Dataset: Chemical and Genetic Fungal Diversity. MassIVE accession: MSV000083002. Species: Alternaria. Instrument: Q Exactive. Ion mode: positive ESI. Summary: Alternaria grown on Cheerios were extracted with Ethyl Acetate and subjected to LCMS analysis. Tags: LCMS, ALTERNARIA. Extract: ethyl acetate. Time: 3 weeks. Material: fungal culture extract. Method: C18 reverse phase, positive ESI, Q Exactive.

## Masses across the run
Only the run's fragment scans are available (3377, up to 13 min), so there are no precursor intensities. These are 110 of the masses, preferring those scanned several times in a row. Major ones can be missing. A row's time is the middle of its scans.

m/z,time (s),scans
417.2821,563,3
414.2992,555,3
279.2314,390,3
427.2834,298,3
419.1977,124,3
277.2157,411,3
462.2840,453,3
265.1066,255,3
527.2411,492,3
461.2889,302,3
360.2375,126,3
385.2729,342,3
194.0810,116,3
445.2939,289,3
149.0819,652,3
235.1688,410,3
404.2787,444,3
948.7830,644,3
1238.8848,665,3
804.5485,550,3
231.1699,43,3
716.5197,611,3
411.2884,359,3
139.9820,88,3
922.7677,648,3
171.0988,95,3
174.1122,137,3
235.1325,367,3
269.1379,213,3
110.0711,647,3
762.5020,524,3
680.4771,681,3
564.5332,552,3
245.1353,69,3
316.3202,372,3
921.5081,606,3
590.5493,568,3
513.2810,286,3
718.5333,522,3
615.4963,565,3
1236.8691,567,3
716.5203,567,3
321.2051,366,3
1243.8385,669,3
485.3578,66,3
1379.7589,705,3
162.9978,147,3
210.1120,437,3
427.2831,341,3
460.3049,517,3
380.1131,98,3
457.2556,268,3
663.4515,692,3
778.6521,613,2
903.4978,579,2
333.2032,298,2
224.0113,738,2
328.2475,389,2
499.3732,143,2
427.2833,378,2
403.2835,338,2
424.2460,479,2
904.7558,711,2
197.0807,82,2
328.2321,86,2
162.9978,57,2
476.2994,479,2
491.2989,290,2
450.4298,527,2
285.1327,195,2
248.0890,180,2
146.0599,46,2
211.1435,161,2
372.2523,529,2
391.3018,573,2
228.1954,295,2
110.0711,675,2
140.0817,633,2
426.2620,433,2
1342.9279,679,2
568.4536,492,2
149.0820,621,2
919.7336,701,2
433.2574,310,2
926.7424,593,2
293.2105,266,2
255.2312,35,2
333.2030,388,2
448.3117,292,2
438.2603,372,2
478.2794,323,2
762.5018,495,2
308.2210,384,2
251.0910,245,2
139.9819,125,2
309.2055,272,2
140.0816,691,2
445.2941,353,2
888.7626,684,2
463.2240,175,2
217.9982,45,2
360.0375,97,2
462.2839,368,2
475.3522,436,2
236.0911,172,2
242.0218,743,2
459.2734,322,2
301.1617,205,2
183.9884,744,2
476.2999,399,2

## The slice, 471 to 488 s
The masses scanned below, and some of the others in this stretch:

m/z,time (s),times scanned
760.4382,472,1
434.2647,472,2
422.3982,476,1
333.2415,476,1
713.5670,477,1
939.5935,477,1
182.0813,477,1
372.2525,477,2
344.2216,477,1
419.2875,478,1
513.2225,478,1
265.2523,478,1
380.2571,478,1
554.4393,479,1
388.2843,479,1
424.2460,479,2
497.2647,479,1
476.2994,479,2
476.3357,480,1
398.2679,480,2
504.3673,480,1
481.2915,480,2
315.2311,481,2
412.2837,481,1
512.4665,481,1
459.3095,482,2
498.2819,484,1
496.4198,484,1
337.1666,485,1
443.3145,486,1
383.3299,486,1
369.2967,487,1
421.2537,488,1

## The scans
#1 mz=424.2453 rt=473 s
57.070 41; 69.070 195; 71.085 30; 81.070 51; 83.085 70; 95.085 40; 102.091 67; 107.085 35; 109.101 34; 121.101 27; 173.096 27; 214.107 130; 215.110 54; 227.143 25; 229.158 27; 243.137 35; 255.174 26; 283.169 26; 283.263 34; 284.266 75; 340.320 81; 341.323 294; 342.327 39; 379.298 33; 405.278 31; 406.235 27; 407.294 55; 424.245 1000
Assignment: Likely formula C24H35NO4 ([M+Na]+, ion C24H35NNaO4+). Another ion of the same compound would help confirm this. Estimated probability 0.79.
Fragment ions:
- 57.070 = C4H9+
- 69.070 = C5H9+
- 71.085 = C5H11+
- 81.070 = C6H9+
- 83.085 = C6H11+
- 95.085 = C7H11+
- 102.091 = C5H12NO+
- 107.085 = C8H11+
- 109.101 = C8H13+
- 173.096 = C12H13O+
- 214.107 = C10H16NO4+
- 227.143 = C16H19O+
- 229.158 = C16H21O+
- 243.137 = C16H19O2+
- 255.174 = C18H23O+
- 283.169 = C19H23O2+
- 406.235 = C24H33NNaO3+ (H2O lost)
- 424.245 = precursor

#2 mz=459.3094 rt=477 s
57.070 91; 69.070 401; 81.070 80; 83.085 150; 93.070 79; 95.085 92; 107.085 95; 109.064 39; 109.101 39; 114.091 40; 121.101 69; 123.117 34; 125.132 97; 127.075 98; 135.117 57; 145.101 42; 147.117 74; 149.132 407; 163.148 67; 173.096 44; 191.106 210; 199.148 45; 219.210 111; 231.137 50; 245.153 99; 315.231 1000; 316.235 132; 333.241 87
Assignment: Ion formula C28H43O5+; adduct and structure open. Estimated probability 0.98. Likely class: Prenol lipids.
Fragment ions:
- 57.070 = C4H9+
- 69.070 = C5H9+
- 81.070 = C6H9+
- 83.085 = C6H11+
- 93.070 = C7H9+
- 95.085 = C7H11+
- 107.085 = C8H11+
- 125.132 = C9H17+
- 127.075 = C7H11O2+
- 135.117 = C10H15+
- 145.101 = C11H13+
- 147.117 = C11H15+
- 149.132 = C11H17+
- 163.148 = C12H19+
- 173.096 = C12H13O+
- 191.106 = C12H15O2+
- 199.148 = C15H19+
- 219.210 = C16H27+
- 231.137 = C15H19O2+
- 245.153 = C16H21O2+
- 315.231 = C21H31O2+
- 333.241 = C21H33O3+

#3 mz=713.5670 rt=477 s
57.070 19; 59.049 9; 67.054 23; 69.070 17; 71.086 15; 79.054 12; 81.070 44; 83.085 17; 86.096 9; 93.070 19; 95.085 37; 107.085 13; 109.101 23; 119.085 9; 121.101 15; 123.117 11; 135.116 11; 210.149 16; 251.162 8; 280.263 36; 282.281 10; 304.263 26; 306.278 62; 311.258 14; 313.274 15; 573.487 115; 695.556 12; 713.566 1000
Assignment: Neutral losses: H2O to 695.556. Small ions: 135.116 C10H15+, 123.117 C9H15+, 119.085 C9H11+, 109.101 C8H13+, 107.085 C8H11+, 95.085 C7H11+, 93.070 C7H9+, 86.096 C5H12N+, 83.085 C6H11+, 81.070 C6H9+, 79.054 C6H7+, 71.086 C5H11+, 69.070 C5H9+, 67.054 C5H7+, 59.049 C3H7O+, 57.070 C4H9+. Formula candidates: C40H77N2O8+ 0.45. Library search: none.

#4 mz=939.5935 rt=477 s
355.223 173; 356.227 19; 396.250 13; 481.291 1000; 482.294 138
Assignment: Likely formula C28H42O5 ([2M+Na]+, ion C56H84NaO10+). Estimated probability 0.90. Likely class: Prenol lipids. Another ion of the same compound would help confirm this.
Fragment ions:
- 355.223 = C21H32NaO3+
- 481.291 = C28H42NaO5+

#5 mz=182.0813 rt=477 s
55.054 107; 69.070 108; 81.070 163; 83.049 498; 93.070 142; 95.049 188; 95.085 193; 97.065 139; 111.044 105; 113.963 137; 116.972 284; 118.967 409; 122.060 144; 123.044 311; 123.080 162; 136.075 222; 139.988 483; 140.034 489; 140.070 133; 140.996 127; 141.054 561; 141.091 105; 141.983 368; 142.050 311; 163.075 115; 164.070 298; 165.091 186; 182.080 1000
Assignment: Ion formula C9H12NO3+; adduct and structure open. Estimated probability 0.93.
Fragment ions:
- 55.054 = C4H7+
- 69.070 = C5H9+
- 81.070 = C6H9+
- 83.049 = C5H7O+ (C4H5NO2 lost)
- 93.070 = C7H9+ (C2H3NO3 lost)
- 95.049 = C6H7O+ (C3H5NO2 lost)
- 95.085 = C7H11+ (C2HNO3 lost)
- 97.065 = C6H9O+ (C3H3NO2 lost)
- 111.044 = C6H7O2+ (C3H5NO lost)
- 122.060 = C7H8NO+ (C2H4O2 lost)
- 123.044 = C7H7O2+ (C2H5NO lost)
- 123.080 = C8H11O+ (CHNO2 lost)
- 136.075 = C8H10NO+ (CH2O2 lost)
- 140.034 = C6H6NO3+ (C3H6 lost)
- 140.070 = C7H10NO2+ (C2H2O lost)
- 141.054 = C7H9O3+ (C2H3N lost)
- 142.050 = C6H8NO3+ (C3H4 lost)
- 164.070 = C9H10NO2+ (H2O lost)
- 182.080 = precursor

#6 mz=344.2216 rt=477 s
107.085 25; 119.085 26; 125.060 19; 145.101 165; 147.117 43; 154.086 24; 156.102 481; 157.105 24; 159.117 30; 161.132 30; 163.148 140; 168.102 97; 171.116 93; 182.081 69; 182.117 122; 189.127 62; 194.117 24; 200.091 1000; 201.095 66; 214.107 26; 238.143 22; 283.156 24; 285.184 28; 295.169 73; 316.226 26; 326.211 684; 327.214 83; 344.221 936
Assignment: Likely formula C21H29NO3 ([M+H]+, ion C21H30NO3+). Estimated probability 0.77.
Fragment ions:
- 145.101 = C11H13+
- 147.117 = C11H15+
- 156.102 = C8H14NO2+
- 163.148 = C12H19+
- 168.102 = C9H14NO2+
- 171.116 = C13H15+
- 182.081 = C9H12NO3+
- 182.117 = C10H16NO2+
- 189.127 = C13H17O+
- 295.169 = C20H23O2+
- 326.211 = C21H28NO2+ (H2O lost)
- 344.221 = precursor

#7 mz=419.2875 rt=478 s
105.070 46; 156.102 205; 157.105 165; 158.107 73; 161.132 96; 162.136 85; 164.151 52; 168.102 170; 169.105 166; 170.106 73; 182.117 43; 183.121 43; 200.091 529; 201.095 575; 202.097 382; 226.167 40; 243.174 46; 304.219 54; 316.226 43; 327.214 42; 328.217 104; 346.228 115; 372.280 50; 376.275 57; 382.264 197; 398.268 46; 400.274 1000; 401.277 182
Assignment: Small ions: 161.132 C12H17+, 156.102 C8H14NO2+. Formula: undetermined. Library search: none.

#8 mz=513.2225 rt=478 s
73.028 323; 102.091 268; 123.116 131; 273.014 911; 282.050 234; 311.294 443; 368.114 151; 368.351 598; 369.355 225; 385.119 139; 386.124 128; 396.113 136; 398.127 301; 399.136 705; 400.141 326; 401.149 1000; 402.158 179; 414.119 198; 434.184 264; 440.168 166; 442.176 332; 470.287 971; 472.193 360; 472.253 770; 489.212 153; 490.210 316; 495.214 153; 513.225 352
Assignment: Small ions: 123.116 C9H15+, 102.091 C5H12NO+, 73.028 C3H5O2+. Formula: undetermined. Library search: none.

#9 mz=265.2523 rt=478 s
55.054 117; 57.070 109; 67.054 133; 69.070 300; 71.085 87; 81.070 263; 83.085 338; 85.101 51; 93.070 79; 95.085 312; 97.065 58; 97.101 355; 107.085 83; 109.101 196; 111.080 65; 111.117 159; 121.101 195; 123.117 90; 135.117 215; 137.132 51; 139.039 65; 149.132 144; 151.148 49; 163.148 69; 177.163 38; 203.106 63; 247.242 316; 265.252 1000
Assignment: Ion formula C18H33O+; adduct and structure open. Estimated probability 1.00. Likely class: Fatty Acyls.
Fragment ions:
- 55.054 = C4H7+
- 57.070 = C4H9+
- 67.054 = C5H7+
- 69.070 = C5H9+
- 71.085 = C5H11+
- 81.070 = C6H9+
- 83.085 = C6H11+
- 85.101 = C6H13+
- 93.070 = C7H9+
- 95.085 = C7H11+
- 97.065 = C6H9O+
- 97.101 = C7H13+
- 107.085 = C8H11+
- 109.101 = C8H13+
- 111.080 = C7H11O+
- 111.117 = C8H15+
- 123.117 = C9H15+
- 135.117 = C10H15+
- 137.132 = C10H17+
- 149.132 = C11H17+
- 151.148 = C11H19+
- 163.148 = C12H19+
- 177.163 = C13H21+ (C5H12O lost)
- 247.242 = C18H31+ (H2O lost)
- 265.252 = precursor

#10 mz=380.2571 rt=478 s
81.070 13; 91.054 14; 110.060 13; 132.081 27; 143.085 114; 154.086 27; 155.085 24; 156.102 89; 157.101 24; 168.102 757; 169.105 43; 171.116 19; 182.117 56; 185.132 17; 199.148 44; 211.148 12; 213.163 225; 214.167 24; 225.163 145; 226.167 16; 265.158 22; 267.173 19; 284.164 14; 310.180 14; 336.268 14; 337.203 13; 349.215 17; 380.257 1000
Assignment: Formula candidates: C25H34NO2+ 0.76. Top candidate: [M+H]+ of C25H33NO2. Assuming C25H34NO2+: assigned product ions: 225.163 C17H21+, 213.163 C16H21+, 199.148 C15H19+, 182.117 C10H16NO2+, 168.102 C9H14NO2+, 156.102 C8H14NO2+, 143.085 C11H11+. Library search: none.

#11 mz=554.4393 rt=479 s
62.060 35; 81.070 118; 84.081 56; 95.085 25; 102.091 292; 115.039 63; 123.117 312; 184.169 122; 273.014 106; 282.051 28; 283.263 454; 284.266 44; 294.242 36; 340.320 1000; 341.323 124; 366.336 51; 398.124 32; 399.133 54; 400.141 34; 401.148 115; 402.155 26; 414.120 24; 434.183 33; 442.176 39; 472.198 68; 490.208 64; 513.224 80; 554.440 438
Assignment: Ion formula C32H60NO6+; adduct and structure open. Estimated probability 0.96. Likely class: Fatty Acyls.
Fragment ions:
- 81.070 = C6H9+
- 84.081 = C5H10N+
- 102.091 = C5H12NO+
- 115.039 = C5H7O3+
- 123.117 = C9H15+
- 184.169 = C11H22NO+
- 283.263 = C18H35O2+
- 340.320 = C21H42NO2+
- 366.336 = C23H44NO2+
- 554.440 = precursor

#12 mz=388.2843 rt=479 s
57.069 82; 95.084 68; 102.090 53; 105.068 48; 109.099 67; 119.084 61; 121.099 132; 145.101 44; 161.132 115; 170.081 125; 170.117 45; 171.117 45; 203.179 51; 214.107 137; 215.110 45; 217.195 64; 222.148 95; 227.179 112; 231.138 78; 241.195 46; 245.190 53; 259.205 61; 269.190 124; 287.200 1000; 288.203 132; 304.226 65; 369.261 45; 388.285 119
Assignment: Small ions: 170.081 C8H12NO3+, 161.132 C12H17+. Formula candidates: C24H38NO3+ 0.18. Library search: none.

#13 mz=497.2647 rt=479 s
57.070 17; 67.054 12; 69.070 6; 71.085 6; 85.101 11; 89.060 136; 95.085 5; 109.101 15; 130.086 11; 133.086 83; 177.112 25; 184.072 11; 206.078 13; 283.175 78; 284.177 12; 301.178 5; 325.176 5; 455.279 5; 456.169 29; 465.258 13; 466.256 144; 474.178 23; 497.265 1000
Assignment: Appears at about the same time as scan 4, and together they fit one molecule, C28H42O5, as [2M+Na]+ there and [M+K]+ here. That would make the ion C28H42KO5+.
Fragment ions:
- 57.070 = C4H9+
- 67.054 = C5H7+
- 69.070 = C5H9+
- 71.085 = C5H11+
- 85.101 = C6H13+
- 109.101 = C8H13+
- 497.265 = precursor

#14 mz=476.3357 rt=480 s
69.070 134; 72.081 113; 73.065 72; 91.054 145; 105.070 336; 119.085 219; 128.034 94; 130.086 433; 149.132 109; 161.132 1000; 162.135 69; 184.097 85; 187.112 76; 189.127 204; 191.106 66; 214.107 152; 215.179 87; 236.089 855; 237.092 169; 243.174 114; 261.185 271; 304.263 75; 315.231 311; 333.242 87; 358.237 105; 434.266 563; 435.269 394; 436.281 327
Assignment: Appears at about the same time as scan 4, and the two masses fit one molecule, C28H42O5, as [2M+Na]+ there and [M+NH4]+ here. That would make the ion C28H46NO5+.
Fragment ions:
- 69.070 = C5H9+
- 72.081 = C4H10N+
- 73.065 = C4H9O+
- 91.054 = C7H7+
- 105.070 = C8H9+
- 119.085 = C9H11+
- 128.034 = C5H6NO3+
- 130.086 = C6H12NO2+
- 149.132 = C11H17+
- 161.132 = C12H17+
- 184.097 = C9H14NO3+
- 187.112 = C13H15O+
- 189.127 = C13H17O+
- 191.106 = C12H15O2+
- 214.107 = C10H16NO4+
- 215.179 = C16H23+
- 243.174 = C17H23O+
- 261.185 = C17H25O2+
- 304.263 = C20H34NO+
- 315.231 = C21H31O2+
- 333.242 = C21H33O3+
- 358.237 = C22H32NO3+

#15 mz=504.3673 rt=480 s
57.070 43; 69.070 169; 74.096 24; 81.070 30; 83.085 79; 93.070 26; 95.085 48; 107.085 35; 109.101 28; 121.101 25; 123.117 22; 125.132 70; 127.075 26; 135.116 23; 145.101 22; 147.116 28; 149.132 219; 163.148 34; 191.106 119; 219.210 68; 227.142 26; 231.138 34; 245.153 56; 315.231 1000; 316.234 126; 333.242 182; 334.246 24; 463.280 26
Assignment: Ion formula C30H50NO5+; adduct and structure open. Estimated probability 0.96.
Fragment ions:
- 57.070 = C4H9+
- 69.070 = C5H9+
- 83.085 = C6H11+
- 95.085 = C7H11+
- 125.132 = C9H17+
- 149.132 = C11H17+
- 191.106 = C12H15O2+
- 219.210 = C16H27+
- 245.153 = C16H21O2+
- 315.231 = C21H31O2+
- 333.242 = C21H33O3+

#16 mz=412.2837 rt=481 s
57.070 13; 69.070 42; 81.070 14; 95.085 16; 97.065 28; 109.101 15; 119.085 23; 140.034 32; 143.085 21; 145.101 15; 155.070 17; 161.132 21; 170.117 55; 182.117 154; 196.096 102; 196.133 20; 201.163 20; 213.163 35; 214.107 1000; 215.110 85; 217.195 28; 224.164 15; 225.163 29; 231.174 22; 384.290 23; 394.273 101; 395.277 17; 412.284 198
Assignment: Ion formula C26H38NO3+; adduct and structure open. Much of the strong signal is not assigned to this ion.

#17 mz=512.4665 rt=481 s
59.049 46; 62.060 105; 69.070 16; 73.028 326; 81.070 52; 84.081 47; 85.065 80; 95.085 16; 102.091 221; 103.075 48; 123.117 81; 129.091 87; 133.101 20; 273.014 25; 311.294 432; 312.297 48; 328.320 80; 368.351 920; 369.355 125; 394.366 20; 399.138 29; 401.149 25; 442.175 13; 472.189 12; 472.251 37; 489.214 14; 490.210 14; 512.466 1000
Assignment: Ion formula C31H62NO4+; adduct and structure open. Estimated probability 0.97. Likely class: Fatty Acyls.
Fragment ions:
- 59.049 = C3H7O+
- 62.060 = C2H8NO+
- 73.028 = C3H5O2+
- 81.070 = C6H9+
- 84.081 = C5H10N+
- 85.065 = C5H9O+
- 102.091 = C5H12NO+
- 103.075 = C5H11O2+
- 123.117 = C9H15+
- 129.091 = C7H13O2+
- 311.294 = C20H39O2+
- 328.320 = C20H42NO2+
- 368.351 = C23H46NO2+
- 512.466 = precursor

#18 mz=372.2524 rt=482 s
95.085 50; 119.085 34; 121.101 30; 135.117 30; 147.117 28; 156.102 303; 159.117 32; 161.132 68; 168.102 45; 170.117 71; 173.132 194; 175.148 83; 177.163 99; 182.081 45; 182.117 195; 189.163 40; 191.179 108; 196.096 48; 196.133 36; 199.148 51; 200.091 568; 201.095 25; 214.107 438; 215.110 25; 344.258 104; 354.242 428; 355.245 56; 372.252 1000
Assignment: Likely formula C23H33NO3 ([M+H]+, ion C23H34NO3+). A better scan would help confirm this. Estimated probability 0.87.
Fragment ions:
- 95.085 = C7H11+
- 119.085 = C9H11+
- 135.117 = C10H15+
- 147.117 = C11H15+
- 156.102 = C8H14NO2+
- 159.117 = C12H15+
- 161.132 = C12H17+
- 168.102 = C9H14NO2+
- 170.117 = C9H16NO2+
- 173.132 = C13H17+
- 175.148 = C13H19+
- 177.163 = C13H21+
- 182.081 = C9H12NO3+
- 182.117 = C10H16NO2+
- 189.163 = C14H21+
- 191.179 = C14H23+
- 196.096 = C10H14NO3+
- 196.133 = C11H18NO2+
- 199.148 = C15H19+
- 344.258 = C22H34NO2+ (CO lost)
- 354.242 = C23H32NO2+ (H2O lost)
- 372.252 = precursor

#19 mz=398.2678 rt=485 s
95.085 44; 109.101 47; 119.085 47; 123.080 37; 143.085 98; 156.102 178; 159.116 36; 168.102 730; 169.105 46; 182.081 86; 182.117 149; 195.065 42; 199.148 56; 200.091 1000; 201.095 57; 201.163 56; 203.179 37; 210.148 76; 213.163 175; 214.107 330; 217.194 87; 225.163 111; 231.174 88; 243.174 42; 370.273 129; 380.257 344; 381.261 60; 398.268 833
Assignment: Tentative composition C25H36NO3+. Estimated probability 0.59.
Fragment ions:
- 95.085 = C7H11+
- 109.101 = C8H13+
- 119.085 = C9H11+
- 143.085 = C11H11+
- 156.102 = C8H14NO2+
- 168.102 = C9H14NO2+
- 182.081 = C9H12NO3+
- 182.117 = C10H16NO2+
- 199.148 = C15H19+
- 201.163 = C15H21+
- 210.148 = C12H20NO2+
- 213.163 = C16H21+
- 217.194 = C16H25+
- 225.163 = C17H21+
- 231.174 = C16H23O+
- 243.174 = C17H23O+
- 370.273 = C24H36NO2+ (CO lost)
- 380.257 = C25H34NO2+ (H2O lost)
- 398.268 = precursor
Chance of each structure:
- CC1CC(C)C2C(C=CC(C3(C)OC3C)C2C(=O)C2=C(O)C(C(C)C)N(C)C2=O)C1 as [M+H-H2O]+, p=0.14
- CC=C(C)C1C(C)=CC2C=CCC(C)C2C1C(O)=C1C(=O)C(C(C)C)N(C)C1=O as [M+H]+ (in silico), p=0.04
- none of these, p=0.82

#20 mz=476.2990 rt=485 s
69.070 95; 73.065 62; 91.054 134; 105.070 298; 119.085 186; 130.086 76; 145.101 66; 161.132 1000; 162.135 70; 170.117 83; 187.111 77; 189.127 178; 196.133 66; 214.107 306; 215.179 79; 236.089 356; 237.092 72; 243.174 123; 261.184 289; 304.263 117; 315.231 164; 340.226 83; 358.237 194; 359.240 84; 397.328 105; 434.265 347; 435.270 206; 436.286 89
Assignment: Tentative composition C27H42NO6+. A better scan would help confirm this. Estimated probability 0.66.
Fragment ions:
- 69.070 = C5H9+
- 73.065 = C4H9O+
- 91.054 = C7H7+
- 105.070 = C8H9+
- 119.085 = C9H11+
- 130.086 = C6H12NO2+
- 145.101 = C11H13+
- 161.132 = C12H17+
- 170.117 = C9H16NO2+
- 187.111 = C13H15O+
- 189.127 = C13H17O+
- 196.133 = C11H18NO2+
- 214.107 = C10H16NO4+
- 215.179 = C16H23+
- 243.174 = C17H23O+
- 261.184 = C17H25O2+
- 304.263 = C20H34NO+
- 315.231 = C21H31O2+
- 340.226 = C22H30NO2+
- 358.237 = C22H32NO3+
- 434.265 = C25H38O6+•

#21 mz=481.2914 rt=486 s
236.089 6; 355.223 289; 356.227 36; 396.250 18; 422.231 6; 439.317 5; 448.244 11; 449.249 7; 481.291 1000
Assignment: Elutes with scan 4, and together they fit one molecule, C28H42O5, as [2M+Na]+ there and [M+Na]+ here. So this ion is probably C28H42NaO5+.
Fragment ions:
- 355.223 = C21H32NaO3+
- 481.291 = precursor

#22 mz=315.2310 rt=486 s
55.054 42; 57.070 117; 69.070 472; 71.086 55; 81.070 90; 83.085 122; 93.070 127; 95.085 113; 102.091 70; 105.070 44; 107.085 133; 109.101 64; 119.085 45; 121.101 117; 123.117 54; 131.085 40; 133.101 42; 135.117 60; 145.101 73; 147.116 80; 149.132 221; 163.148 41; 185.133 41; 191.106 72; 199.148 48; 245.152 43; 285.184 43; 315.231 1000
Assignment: Ion formula C21H31O2+; adduct and structure open. Estimated probability 1.00.
Fragment ions:
- 55.054 = C4H7+
- 57.070 = C4H9+
- 69.070 = C5H9+
- 71.086 = C5H11+
- 81.070 = C6H9+
- 83.085 = C6H11+
- 93.070 = C7H9+
- 95.085 = C7H11+
- 105.070 = C8H9+
- 107.085 = C8H11+
- 109.101 = C8H13+
- 119.085 = C9H11+
- 123.117 = C9H15+
- 131.085 = C10H11+
- 133.101 = C10H13+
- 135.117 = C10H15+
- 145.101 = C11H13+
- 147.116 = C11H15+
- 149.132 = C11H17+
- 163.148 = C12H19+
- 185.133 = C14H17+
- 191.106 = C12H15O2+
- 199.148 = C15H19+
- 285.184 = C19H25O2+ (C2H6 lost)
- 315.231 = precursor

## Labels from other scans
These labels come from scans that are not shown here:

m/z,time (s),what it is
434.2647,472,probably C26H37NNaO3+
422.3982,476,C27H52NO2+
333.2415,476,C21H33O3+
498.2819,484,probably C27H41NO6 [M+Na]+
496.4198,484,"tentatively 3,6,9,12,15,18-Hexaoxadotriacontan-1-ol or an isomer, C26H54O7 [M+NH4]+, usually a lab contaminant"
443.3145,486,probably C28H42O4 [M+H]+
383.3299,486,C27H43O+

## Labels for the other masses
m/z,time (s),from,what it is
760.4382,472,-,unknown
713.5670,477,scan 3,unknown
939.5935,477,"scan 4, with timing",probably [2M+Na]+ of the molecule that gives 481.2915 (C28H42O5)
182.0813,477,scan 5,C9H12NO3+
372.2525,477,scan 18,probably C23H33NO3 [M+H]+
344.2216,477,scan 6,probably C21H29NO3 [M+H]+
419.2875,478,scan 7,unknown
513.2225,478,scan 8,unknown
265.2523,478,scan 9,C18H33O+
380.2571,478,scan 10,unknown
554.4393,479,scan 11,C32H60NO6+
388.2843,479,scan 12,unknown
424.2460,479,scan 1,probably C24H35NO4 [M+Na]+
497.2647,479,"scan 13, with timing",probably [M+K]+ of the molecule that gives 481.2915 (C28H42O5)
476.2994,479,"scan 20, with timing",probably [M+H]+ of the molecule that gives 498.2819 (C27H41NO6)
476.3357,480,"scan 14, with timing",probably [M+NH4]+ of the molecule that gives 481.2915 (C28H42O5)
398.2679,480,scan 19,tentatively C25H36NO3+
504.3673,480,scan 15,C30H50NO5+
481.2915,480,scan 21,probably C28H42O5 [M+Na]+
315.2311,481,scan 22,C21H31O2+
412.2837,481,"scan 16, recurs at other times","probably C26H38NO3+ (the spectrum may be mixed) (perhaps background, or a peak's tail)"
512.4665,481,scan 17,C31H62NO4+
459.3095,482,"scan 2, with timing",probably [M+H]+ of the molecule that gives 481.2915 (C28H42O5)
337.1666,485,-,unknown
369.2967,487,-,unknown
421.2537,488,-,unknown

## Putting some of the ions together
- At 480 s, 5 masses probably come from one molecule, C28H42O5: 481.2915 [M+Na]+, 459.3095 [M+H]+, 476.3357 [M+NH4]+, 497.2647 [M+K]+ and 939.5935 [2M+Na]+.
- At 484 s, 2 masses probably come from one molecule, C27H41NO6: 498.2819 [M+Na]+ and 476.2994 [M+H]+.